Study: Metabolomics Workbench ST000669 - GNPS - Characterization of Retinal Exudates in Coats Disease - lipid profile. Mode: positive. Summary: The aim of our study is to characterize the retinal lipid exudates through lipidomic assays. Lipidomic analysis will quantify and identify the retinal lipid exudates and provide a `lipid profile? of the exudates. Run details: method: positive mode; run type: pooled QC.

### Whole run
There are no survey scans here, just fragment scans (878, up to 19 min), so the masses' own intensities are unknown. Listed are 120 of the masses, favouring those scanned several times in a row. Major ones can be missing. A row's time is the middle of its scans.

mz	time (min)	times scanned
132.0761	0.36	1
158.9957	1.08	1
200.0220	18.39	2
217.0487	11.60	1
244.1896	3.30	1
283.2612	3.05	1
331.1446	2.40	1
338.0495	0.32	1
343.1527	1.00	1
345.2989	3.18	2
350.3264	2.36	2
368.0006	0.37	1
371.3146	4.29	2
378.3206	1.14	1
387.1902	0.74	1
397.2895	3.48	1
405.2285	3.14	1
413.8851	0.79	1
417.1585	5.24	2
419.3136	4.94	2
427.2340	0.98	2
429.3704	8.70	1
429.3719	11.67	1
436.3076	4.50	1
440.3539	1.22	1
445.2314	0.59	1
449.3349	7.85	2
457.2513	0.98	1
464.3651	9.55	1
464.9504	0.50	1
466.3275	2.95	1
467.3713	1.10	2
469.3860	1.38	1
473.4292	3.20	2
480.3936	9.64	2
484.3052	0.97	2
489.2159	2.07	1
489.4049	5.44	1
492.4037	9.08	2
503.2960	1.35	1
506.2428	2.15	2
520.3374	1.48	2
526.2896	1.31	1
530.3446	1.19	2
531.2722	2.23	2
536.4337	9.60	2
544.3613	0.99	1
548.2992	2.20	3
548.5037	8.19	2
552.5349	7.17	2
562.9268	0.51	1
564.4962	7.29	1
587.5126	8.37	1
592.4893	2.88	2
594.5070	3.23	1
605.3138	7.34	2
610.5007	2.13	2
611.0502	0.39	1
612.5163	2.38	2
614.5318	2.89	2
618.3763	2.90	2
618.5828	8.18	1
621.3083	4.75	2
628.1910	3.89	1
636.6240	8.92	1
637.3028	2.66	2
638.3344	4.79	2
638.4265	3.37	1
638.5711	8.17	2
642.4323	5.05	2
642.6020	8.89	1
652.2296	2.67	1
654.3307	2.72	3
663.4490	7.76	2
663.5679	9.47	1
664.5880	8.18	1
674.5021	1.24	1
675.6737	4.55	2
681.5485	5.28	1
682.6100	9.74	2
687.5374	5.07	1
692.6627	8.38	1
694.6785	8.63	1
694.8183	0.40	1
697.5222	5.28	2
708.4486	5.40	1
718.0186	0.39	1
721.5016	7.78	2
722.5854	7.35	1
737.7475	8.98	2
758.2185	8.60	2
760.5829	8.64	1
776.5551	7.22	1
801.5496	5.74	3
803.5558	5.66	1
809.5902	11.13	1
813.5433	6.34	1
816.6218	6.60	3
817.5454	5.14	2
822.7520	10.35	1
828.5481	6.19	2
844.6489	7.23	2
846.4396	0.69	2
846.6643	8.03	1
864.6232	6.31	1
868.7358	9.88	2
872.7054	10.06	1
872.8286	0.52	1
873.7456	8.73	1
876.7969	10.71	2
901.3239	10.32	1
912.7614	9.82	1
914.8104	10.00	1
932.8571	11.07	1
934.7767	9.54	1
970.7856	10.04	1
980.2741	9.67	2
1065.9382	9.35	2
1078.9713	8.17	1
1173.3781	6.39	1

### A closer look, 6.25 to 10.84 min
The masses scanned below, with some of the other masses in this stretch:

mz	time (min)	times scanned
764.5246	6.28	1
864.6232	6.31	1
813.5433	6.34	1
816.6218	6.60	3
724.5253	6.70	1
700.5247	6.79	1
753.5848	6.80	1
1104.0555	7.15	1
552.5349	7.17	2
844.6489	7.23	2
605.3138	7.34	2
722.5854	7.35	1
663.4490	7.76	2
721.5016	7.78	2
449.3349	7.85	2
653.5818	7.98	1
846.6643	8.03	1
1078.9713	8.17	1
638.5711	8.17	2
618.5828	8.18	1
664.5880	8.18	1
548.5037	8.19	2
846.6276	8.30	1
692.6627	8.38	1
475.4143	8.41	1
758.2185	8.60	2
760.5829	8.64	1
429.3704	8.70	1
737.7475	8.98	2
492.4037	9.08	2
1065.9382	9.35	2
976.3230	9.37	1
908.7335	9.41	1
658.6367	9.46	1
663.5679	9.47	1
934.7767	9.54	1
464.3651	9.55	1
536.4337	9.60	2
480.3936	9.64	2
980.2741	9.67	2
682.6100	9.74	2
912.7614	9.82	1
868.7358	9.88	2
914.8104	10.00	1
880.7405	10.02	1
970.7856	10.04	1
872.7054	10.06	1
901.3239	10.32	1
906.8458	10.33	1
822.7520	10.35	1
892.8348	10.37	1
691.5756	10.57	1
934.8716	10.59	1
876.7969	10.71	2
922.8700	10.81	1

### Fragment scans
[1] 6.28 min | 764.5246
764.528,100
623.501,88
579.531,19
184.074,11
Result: Composition C43H75NO8P+; not identified further.

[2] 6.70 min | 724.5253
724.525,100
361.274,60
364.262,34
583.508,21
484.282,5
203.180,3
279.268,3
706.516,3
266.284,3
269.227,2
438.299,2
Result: A weak lead: PE O-36:5, C41H74NO7P, [M+H]+. Estimated probability 0.59.
Annotated peaks: 203.180 = C15H23+; 266.284 = C18H36N+; 269.227 = C20H29+; 279.268 = C19H35O+; 361.274 = C23H37O3+; 484.282 = C25H43NO6P+; 583.508 = C39H67O3+; 706.516 = C41H73NO6P+; 724.525 = C41H75NO7P+ (precursor)

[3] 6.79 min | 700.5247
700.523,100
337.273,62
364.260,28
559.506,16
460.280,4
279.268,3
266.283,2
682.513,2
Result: A weak lead: PE O-34:3, C39H74NO7P, [M+H]+. Estimated probability 0.58.
Annotated peaks: 279.268 = C19H35O+; 337.273 = C21H37O3+; 460.280 = C23H43NO6P+; 559.506 = C37H67O3+; 700.523 = C39H75NO7P+ (precursor)

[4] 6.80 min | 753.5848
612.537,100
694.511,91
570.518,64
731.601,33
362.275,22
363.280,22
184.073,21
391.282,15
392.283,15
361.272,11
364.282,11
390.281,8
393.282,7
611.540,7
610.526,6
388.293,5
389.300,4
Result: Ion C41H83N2NaO6P+, likely [M+Na]+ of C41H83N2O6P; structure open. Estimated probability 0.85.
Annotated peaks: 388.293 = C19H44NNaO3P+; 393.282 = C27H37O2+; 610.526 = C35H74NNaO3P+; 612.537 = C40H70NO3+; 694.511 = C38H74NNaO6P+

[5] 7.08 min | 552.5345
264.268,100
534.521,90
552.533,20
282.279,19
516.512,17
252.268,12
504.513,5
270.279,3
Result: ceramide; Cer 18:1;O2/17:0; C35H69NO3; [M+H]+. Double-bond positions are not determined.
Annotated peaks: 252.268 = C17H34N+; 264.268 = C18H34N+; 282.279 = C18H36NO+; 504.513 = C34H66NO+; 516.512 = C35H66NO+; 534.521 = C35H68NO2+; 552.533 = C35H70NO3+ (precursor)

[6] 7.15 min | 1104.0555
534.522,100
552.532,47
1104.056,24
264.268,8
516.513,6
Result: Appears at about the same time as scan 5, and the two masses fit one molecule, C35H69NO3, as [M+H]+ there and [2M+H]+ here. The ion is then C70H139N2O6+.

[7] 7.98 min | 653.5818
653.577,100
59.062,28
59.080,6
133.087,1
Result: Composition C39H77N2O5+; not identified further. This ion alone may not settle the call.

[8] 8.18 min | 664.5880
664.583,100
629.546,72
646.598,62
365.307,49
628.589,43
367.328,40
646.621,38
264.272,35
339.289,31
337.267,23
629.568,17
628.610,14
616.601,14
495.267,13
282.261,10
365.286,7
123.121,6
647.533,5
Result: Composition C41H78NO5+; not identified further.

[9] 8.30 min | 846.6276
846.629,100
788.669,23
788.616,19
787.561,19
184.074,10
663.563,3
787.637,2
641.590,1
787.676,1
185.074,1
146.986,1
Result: Tentative composition C48H90NNaO7P+.

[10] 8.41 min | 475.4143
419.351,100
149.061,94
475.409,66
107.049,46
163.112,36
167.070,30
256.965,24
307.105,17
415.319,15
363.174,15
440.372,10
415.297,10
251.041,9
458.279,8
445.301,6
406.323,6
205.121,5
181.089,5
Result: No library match. No formula scored well. Mass differences fit C4H8 to 419.351. Low-mass fragments fit 163.112 C11H15O+.

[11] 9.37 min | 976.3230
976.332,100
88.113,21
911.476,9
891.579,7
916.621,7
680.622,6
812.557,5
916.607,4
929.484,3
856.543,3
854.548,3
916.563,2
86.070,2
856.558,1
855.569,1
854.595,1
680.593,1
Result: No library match. No formula scored well. Low-mass fragments fit 88.113 C5H14N+, 86.070 C3H8N3+.

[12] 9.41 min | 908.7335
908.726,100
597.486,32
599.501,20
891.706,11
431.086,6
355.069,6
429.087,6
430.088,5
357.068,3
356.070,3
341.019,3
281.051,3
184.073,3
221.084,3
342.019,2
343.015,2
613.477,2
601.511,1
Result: Ion C57H98NO7+, likely [M+NH4]+ of C57H94O7; structure open. Estimated probability 0.90. Class: Glycerolipids. This scan alone may not settle the call.
Annotated peaks: 597.486 = C39H65O4+; 599.501 = C39H67O4+; 891.706 = C57H95O7+; 908.726 = C57H98NO7+ (precursor)

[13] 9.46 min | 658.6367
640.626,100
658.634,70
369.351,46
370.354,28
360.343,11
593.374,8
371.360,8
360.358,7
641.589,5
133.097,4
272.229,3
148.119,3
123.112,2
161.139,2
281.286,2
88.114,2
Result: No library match. Formula candidates: C40H84NO5+, score 0.21. Mass differences fit H2O to 640.626.

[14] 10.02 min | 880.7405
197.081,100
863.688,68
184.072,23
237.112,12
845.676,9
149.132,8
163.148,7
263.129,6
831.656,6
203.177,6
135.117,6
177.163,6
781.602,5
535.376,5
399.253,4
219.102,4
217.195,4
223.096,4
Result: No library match. No formula scored well. Low-mass fragments fit 163.148 C12H19+, 149.132 C11H17+, 135.117 C10H15+.

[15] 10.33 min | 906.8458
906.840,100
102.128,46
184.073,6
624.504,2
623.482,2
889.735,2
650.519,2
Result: Tentative composition C57H112NO6+. Estimated probability 0.66.

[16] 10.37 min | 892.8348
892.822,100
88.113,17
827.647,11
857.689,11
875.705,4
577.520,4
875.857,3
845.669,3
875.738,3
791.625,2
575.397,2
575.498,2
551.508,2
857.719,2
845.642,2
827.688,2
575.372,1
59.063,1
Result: Tentative composition C56H110NO6+.

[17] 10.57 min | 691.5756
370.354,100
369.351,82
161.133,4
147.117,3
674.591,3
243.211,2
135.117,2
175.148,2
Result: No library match. Formula candidates: C45H75N2O3+, score 0.13.

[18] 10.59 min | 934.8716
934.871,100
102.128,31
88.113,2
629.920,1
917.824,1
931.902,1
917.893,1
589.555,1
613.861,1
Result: Tentative composition C59H114NO6+. What was isolated is the M+2 isotope of that ion. Estimated probability 0.63.

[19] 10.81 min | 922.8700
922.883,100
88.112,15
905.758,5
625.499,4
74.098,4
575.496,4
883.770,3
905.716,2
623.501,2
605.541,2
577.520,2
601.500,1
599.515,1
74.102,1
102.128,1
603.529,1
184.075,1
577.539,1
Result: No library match. No formula scored well. Low-mass fragments fit 102.128 C6H16N+, 88.112 C5H14N+.

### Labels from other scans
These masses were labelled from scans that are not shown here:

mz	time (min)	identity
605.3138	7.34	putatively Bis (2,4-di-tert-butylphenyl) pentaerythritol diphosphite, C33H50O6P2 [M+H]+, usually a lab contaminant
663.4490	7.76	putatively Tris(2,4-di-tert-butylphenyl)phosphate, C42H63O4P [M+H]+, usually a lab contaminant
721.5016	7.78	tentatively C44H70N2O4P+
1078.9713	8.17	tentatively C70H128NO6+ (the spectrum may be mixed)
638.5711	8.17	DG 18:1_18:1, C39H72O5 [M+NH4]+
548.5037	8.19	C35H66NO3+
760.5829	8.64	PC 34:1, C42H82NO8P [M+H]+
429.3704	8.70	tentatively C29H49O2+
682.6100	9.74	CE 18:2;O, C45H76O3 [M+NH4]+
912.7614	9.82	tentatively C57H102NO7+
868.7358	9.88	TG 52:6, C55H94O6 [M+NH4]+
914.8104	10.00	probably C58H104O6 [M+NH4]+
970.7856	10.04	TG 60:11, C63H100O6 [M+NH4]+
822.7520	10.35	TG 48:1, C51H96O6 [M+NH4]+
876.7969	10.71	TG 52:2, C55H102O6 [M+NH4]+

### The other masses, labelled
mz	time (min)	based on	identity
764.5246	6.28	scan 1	probably C43H75NO8P+
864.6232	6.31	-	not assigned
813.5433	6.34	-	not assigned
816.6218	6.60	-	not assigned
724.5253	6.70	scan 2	tentatively PE O-36:5, C41H74NO7P [M+H]+
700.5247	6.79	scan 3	tentatively PE O-34:3, C39H74NO7P [M+H]+
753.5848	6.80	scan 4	probably C41H83N2O6P [M+Na]+
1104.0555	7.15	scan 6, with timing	probably [2M+H]+ of the molecule that gives 552.5349 (Cer 18:1;O2/17:0)
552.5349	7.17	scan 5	Cer 18:1;O2/17:0, C35H69NO3 [M+H]+
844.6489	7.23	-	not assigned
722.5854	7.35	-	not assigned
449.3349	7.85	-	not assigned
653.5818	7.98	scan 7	probably C39H77N2O5+
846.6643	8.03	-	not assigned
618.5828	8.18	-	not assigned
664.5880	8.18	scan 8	probably C41H78NO5+
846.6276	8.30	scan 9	tentatively C48H90NNaO7P+
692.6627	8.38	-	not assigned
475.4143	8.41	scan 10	not assigned
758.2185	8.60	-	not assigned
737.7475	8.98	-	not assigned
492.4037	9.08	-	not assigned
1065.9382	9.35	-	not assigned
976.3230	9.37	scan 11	not assigned
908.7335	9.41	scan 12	probably C57H94O7 [M+NH4]+
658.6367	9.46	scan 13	not assigned
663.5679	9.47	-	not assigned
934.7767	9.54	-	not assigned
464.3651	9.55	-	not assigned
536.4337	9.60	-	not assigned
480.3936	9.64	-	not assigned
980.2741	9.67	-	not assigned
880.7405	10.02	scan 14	not assigned
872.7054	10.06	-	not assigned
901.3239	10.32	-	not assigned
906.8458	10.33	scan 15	tentatively C57H112NO6+
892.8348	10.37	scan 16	tentatively C56H110NO6+
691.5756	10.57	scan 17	not assigned
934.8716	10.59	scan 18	perhaps an isotope peak of C59H114NO6+
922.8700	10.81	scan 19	not assigned

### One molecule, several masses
- At 7.17 min, 2 masses probably come from one molecule, Cer 18:1;O2/17:0 (C35H69NO3): 552.5349 [M+H]+ and 1104.0555 [2M+H]+.